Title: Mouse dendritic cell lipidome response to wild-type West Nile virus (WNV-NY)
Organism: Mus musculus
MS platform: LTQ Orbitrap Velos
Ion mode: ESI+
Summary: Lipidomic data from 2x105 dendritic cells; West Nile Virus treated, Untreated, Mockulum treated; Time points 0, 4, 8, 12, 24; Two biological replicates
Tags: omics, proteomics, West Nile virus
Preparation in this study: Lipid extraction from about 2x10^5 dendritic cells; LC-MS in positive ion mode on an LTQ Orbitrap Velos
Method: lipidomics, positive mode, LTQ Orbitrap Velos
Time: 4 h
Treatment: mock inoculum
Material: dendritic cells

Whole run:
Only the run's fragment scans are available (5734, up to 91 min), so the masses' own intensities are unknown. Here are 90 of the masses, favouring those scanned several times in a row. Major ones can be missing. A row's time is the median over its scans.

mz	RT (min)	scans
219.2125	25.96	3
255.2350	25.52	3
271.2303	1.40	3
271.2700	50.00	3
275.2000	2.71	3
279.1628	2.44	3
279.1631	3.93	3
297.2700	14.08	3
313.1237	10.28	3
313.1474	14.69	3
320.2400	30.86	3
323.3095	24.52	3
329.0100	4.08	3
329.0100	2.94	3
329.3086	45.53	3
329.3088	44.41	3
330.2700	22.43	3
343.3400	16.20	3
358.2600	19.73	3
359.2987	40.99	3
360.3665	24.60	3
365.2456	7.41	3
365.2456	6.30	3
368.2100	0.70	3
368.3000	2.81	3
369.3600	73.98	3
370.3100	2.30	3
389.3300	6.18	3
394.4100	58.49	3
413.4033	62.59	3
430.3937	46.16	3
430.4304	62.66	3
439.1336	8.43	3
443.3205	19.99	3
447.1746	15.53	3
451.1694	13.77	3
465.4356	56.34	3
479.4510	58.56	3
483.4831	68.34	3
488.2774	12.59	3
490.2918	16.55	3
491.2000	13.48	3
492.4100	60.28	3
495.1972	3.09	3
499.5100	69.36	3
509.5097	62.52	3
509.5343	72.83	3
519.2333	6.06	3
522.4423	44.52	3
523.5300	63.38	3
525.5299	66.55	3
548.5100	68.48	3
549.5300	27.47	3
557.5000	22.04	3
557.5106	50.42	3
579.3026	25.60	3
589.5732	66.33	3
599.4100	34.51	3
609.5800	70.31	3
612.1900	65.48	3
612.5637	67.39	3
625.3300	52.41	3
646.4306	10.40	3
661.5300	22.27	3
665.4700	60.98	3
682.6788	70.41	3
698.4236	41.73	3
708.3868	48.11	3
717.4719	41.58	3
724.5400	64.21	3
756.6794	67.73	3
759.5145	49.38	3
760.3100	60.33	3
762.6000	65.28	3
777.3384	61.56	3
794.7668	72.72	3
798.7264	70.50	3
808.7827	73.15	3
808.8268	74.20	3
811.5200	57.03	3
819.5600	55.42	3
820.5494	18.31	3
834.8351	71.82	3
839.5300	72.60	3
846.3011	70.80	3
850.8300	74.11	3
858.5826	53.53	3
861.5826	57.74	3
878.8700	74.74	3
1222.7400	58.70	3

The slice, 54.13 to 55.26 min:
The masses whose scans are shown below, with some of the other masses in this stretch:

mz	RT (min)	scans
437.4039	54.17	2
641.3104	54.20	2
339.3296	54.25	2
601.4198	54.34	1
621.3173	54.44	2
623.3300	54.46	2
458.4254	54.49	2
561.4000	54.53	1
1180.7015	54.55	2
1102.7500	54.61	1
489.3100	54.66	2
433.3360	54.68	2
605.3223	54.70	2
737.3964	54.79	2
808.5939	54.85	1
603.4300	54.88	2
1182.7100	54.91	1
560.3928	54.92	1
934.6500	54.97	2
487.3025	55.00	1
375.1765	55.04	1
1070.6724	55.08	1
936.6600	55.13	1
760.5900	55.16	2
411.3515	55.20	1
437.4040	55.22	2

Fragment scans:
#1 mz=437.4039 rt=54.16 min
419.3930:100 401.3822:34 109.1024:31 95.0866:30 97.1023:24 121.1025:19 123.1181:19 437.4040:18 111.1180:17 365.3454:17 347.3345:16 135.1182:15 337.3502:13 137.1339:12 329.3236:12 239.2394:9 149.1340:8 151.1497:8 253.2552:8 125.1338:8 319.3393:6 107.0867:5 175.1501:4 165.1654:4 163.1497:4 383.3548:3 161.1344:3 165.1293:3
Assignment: The ion is C28H53O3+.
Fragment ions: 437.4040 = C28H53O3+ precursor; 419.3930 = C28H51O2+ (H2O lost); 401.3822 = C28H49O+ (2 H2O lost); 365.3454 = C24H45O2+ (C4H8O lost); 347.3345 = C24H43O+ (C4H10O2 lost); 337.3502 = C23H45O+; 319.3393 = C23H43+; 253.2552 = C17H33O+; 239.2394 = C16H31O+; 175.1501 = C13H19+; 165.1654 = C12H21+; 163.1497 = C12H19+; 151.1497 = C11H19+; 149.1340 = C11H17+; 137.1339 = C10H17+; 135.1182 = C10H15+; 125.1338 = C9H17+; 123.1181 = C9H15+; 121.1025 = C9H13+; 111.1180 = C8H15+; 109.1024 = C8H13+; 107.0867 = C8H11+; 97.1023 = C7H13+; 95.0866 = C7H11+

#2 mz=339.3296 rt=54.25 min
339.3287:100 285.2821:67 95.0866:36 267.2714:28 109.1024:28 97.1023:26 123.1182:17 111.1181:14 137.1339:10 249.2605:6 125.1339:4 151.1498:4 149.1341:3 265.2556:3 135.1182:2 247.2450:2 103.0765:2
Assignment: The ion is C22H43O2+.
Fragment ions: 339.3287 = C22H43O2+ precursor; 285.2821 = C18H37O2+ (C4H6 lost); 267.2714 = C18H35O+ (C4H8O lost); 265.2556 = C18H33O+ (C4H10O lost); 249.2605 = C18H33+ (C4H10O2 lost); 151.1498 = C11H19+; 149.1341 = C11H17+; 137.1339 = C10H17+; 125.1339 = C9H17+; 123.1182 = C9H15+; 111.1181 = C8H15+; 109.1024 = C8H13+; 97.1023 = C7H13+; 95.0866 = C7H11+

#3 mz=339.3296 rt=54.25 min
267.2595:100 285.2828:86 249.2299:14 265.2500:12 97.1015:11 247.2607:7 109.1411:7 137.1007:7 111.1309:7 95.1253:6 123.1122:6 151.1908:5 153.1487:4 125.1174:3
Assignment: Best ion formula, uncertain: C22H43O2+. Much of the strong signal is not assigned to this ion.

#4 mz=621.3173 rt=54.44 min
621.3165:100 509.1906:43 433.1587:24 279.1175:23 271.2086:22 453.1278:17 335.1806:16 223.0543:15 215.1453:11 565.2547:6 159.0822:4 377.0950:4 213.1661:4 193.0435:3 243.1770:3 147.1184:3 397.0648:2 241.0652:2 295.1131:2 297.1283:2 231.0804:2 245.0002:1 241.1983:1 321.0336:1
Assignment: Likely formula C33H50O7P2 ([M+H]+, ion C33H51O7P2+).
Fragment ions: 621.3165 = C33H51O7P2+ precursor; 565.2547 = C29H43O7P2+ (C4H8 lost); 509.1906 = C25H35O7P2+; 453.1278 = C21H27O7P2+; 433.1587 = C19H31O7P2+; 397.0648 = C17H19O7P2+; 377.0950 = C15H23O7P2+; 279.1175 = C15H20O3P+; 271.2086 = C19H27O+; 243.1770 = C17H23O+; 241.0652 = C11H14O4P+; 223.0543 = C11H12O3P+; 215.1453 = C15H19O+; 213.1661 = C16H21+; 159.0822 = C11H11O+; 147.1184 = C11H15+

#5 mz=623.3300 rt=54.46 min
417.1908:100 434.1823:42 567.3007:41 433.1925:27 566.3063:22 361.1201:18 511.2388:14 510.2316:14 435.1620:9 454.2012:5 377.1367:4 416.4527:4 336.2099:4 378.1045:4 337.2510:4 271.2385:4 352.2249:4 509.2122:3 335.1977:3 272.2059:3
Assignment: Formula C35H39FN8O2 ([M+H]+), rings plus double bonds: 20. No structure assigned.
Fragment ions: 567.3007 = C35H35N8+; 566.3063 = C33H37FN7O+ (C2H3NO lost); 511.2388 = C28H28FN8O+; 510.2316 = C28H27FN8O+•; 435.1620 = C25H19N6O2+; 434.1823 = C27H21FN5+; 378.1045 = C22H12N5O2+; 377.1367 = C27H18FO+

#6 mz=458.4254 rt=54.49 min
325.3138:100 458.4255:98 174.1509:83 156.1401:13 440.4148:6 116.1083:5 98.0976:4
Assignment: Likely formula C27H55NO4 ([M+H]+, ion C27H56NO4+).
Ranked candidates for C27H55NO4 [M+H]+: CCCCCCCCCCCCCCCCCC(=O)OC(C)CN(CC(C)O)CC(C)O (in silico): 0.10; something else: 0.90
Fragment ions: 458.4255 = C27H56NO4+ precursor; 440.4148 = C27H54NO3+ (H2O lost); 325.3138 = C21H41O2+; 174.1509 = C9H20NO2+; 156.1401 = C9H18NO+; 116.1083 = C6H14NO+

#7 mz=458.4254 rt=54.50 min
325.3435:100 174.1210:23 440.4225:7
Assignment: The ion is C27H56NO4+. A better scan would help confirm this.

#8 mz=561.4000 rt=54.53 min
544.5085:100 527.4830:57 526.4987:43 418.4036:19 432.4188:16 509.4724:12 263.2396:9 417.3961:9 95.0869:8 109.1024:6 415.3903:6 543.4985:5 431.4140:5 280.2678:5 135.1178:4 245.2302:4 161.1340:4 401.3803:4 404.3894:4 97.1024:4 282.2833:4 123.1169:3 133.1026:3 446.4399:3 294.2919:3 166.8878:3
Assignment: Fragments with one fitting formula: 109.1024 C8H13+, 95.0869 C7H11+. No confident formula. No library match.

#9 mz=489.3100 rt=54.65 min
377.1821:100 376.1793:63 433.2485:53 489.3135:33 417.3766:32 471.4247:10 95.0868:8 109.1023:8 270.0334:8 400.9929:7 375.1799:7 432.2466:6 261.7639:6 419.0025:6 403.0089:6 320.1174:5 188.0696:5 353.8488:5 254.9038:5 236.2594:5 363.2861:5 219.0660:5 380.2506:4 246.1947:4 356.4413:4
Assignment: Mass differences fit C4H8 to 433.2485. Fragments with one fitting formula: 109.1023 C8H13+, 95.0868 C7H11+. Ranked ion formulas (unconfirmed): C25H45O9+, score 0.24. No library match.

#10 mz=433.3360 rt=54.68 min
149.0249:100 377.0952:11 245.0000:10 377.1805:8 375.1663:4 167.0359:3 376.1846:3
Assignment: Ranked ion formulas (unconfirmed): C27H45O4+, score 0.14. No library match.

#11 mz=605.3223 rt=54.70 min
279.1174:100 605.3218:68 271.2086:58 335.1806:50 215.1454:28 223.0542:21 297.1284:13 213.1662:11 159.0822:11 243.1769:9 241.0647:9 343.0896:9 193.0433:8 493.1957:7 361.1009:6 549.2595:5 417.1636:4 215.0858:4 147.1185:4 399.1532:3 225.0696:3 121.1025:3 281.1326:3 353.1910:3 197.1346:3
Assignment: Bis (2,4-di-tert-butylphenyl) pentaerythritol diphosphite, CC(C)(C)c1ccc(OP2OCC3(CO2)COP(Oc2ccc(C(C)(C)C)cc2C(C)(C)C)OC3)c(C(C)(C)C)c1 or a close isomer (C33H50O6P2, [M+H]+).
Ranked candidates for C33H50O6P2 [M+H]+: Bis (2,4-di-tert-butylphenyl) pentaerythritol diphosphite, CC(C)(C)c1ccc(OP2OCC3(CO2)COP(Oc2ccc(C(C)(C)C)cc2C(C)(C)C)OC3)c(C(C)(C)C)c1: 0.41; something else: 0.59
Fragment ions: 605.3218 = C33H51O6P2+ precursor; 549.2595 = C29H43O6P2+ (C4H8 lost); 493.1957 = C25H35O6P2+; 417.1636 = C19H31O6P2+; 361.1009 = C15H23O6P2+; 343.0896 = C15H21O5P2+; 279.1174 = C15H20O3P+; 271.2086 = C19H27O+; 243.1769 = C17H23O+; 223.0542 = C11H12O3P+; 215.1454 = C15H19O+; 213.1662 = C16H21+; 159.0822 = C11H11O+

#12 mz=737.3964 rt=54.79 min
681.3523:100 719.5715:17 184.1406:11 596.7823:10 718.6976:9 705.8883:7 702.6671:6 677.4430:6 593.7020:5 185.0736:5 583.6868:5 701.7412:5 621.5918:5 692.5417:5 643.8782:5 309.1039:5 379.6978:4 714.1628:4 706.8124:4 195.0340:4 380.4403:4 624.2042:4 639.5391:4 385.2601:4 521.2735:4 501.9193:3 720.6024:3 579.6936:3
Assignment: Best ion formula, uncertain: C43H53N4O7+.

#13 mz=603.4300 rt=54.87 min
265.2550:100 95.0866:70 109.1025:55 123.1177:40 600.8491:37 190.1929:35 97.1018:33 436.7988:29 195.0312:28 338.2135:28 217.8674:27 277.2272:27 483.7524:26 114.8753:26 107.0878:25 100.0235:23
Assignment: Best ion formula, uncertain: C36H59O7+.
Ranked candidates for C36H60O8 [M+H-H2O]+: Fasciculic acid A, CC(CCC(O)C(C)(C)O)C1CCC2(C)C3=C(CCC12C)C1(C)CC(OC(=O)CC(C)(O)CC(=O)O)C(O)C(C)(C)C1CC3: 0.24; something else: 0.76
Fragment ions: 338.2135 = C19H30O5+•; 265.2550 = C18H33O+; 195.0312 = C9H7O5+; 123.1177 = C9H15+; 109.1025 = C8H13+; 107.0878 = C8H11+; 97.1018 = C7H13+; 95.0866 = C7H11+

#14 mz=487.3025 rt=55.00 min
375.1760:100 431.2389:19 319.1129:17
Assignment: Likely formula C29H43O4P ([M+H]+, ion C29H44O4P+).
Ranked candidates for C29H43O4P [M+H]+: CC(C)(C)c1cc2c(c(C(C)(C)C)c1)OP(=O)(O)Oc1c(cc(C(C)(C)C)cc1C(C)(C)C)C2: 0.33; CC(C)(C)c1ccc2c(C(C)(C)C)c1Cc1c(C(C)(C)C)ccc(c1C(C)(C)C)OP(=O)(O)O2: 0.04; COP1(=O)Oc2c(cc(C(C)(C)C)cc2C(C)(C)C)-c2cc(C(C)(C)C)cc(C(C)(C)C)c2O1: 0.04; CC(C)(C)c1cc2c(c(C(C)(C)C)c1)Cc1c(cc(C(C)(C)C)cc1C(C)(C)C)OP(=O)(O)O2: 0.04; something else: 0.55
Fragment ions: 431.2389 = C25H36O4P+ (C4H8 lost); 375.1760 = C21H28O4P+; 319.1129 = C17H20O4P+

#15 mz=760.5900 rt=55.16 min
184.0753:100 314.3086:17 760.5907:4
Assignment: Likely formula C42H82NO8P ([M+H]+, ion C42H83NO8P+). Likely class: Glycerophospholipids.
Fragment ions: 760.5907 = C42H83NO8P+ precursor; 314.3086 = C19H40NO2+; 184.0753 = C5H15NO4P+

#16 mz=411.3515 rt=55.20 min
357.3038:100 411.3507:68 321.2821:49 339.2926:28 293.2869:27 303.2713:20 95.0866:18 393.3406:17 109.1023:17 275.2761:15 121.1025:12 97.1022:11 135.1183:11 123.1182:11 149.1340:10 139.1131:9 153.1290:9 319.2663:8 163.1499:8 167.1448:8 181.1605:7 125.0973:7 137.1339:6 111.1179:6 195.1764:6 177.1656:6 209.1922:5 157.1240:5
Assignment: Best ion formula, uncertain: C25H47O4+.
Fragment ions: 411.3507 = C25H47O4+ precursor; 393.3406 = C25H45O3+ (H2O lost); 357.3038 = C21H41O4+ (C4H6 lost); 339.2926 = C21H39O3+ (C4H8O lost); 321.2821 = C21H37O2+ (C4H10O2 lost); 293.2869 = C20H37O+; 275.2761 = C20H35+; 209.1922 = C14H25O+; 195.1764 = C13H23O+; 181.1605 = C12H21O+; 177.1656 = C13H21+; 167.1448 = C11H19O+; 163.1499 = C12H19+; 157.1240 = C9H17O2+; 153.1290 = C10H17O+; 149.1340 = C11H17+; 139.1131 = C9H15O+; 137.1339 = C10H17+; 135.1183 = C10H15+; 125.0973 = C8H13O+; 123.1182 = C9H15+; 121.1025 = C9H13+; 111.1179 = C8H15+; 109.1023 = C8H13+; 97.1022 = C7H13+; 95.0866 = C7H11+

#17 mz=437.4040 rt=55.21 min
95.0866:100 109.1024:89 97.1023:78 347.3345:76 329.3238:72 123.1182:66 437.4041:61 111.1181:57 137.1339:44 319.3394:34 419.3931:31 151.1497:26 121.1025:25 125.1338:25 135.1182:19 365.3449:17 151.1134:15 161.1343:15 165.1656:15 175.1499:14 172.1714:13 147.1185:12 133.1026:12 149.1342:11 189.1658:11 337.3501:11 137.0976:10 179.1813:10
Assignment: Best ion formula, uncertain: C28H53O3+.
Fragment ions: 437.4041 = C28H53O3+ precursor; 419.3931 = C28H51O2+ (H2O lost); 365.3449 = C24H45O2+ (C4H8O lost); 347.3345 = C24H43O+ (C4H10O2 lost); 337.3501 = C23H45O+; 319.3394 = C23H43+; 189.1658 = C14H21+; 179.1813 = C13H23+; 175.1499 = C13H19+; 165.1656 = C12H21+; 161.1343 = C12H17+; 151.1497 = C11H19+; 151.1134 = C10H15O+; 149.1342 = C11H17+; 147.1185 = C11H15+; 137.1339 = C10H17+; 137.0976 = C9H13O+; 135.1182 = C10H15+; 133.1026 = C10H13+; 125.1338 = C9H17+; 123.1182 = C9H15+; 121.1025 = C9H13+; 111.1181 = C8H15+; 109.1024 = C8H13+; 97.1023 = C7H13+; 95.0866 = C7H11+

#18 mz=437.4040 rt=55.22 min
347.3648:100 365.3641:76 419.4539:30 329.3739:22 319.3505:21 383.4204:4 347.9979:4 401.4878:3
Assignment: Best ion formula, uncertain: C28H53O3+. A better scan would help confirm this. Much of the strong signal is not assigned to this ion.

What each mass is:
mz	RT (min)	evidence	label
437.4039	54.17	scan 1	C28H53O3+
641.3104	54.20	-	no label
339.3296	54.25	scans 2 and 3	C22H43O2+
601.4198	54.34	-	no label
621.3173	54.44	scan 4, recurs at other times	probably C33H50O7P2 [M+H]+ (perhaps background, or a peak's tail)
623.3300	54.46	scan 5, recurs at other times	probably C35H39FN8O2 [M+H]+ (perhaps background, or a peak's tail)
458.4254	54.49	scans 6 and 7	probably C27H55NO4 [M+H]+
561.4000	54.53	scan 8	no label
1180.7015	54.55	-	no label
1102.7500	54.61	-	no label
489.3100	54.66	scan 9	no label
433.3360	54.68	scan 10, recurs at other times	no label (perhaps background, or a peak's tail)
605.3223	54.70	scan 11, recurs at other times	Bis (2,4-di-tert-butylphenyl) pentaerythritol diphosphite or an isomer, C33H50O6P2 [M+H]+, usually a lab contaminant (perhaps background, or a peak's tail)
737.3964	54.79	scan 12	tentatively C43H53N4O7+
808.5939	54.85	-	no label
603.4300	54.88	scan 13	tentatively C36H59O7+
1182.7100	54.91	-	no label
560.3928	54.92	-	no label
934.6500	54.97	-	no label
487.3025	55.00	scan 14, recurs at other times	probably C29H43O4P [M+H]+ (perhaps background, or a peak's tail)
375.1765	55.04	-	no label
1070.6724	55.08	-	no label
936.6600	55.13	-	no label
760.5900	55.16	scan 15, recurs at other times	probably C42H82NO8P [M+H]+ (perhaps background, or a peak's tail)
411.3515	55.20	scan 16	tentatively C25H47O4+
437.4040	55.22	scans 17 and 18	tentatively C28H53O3+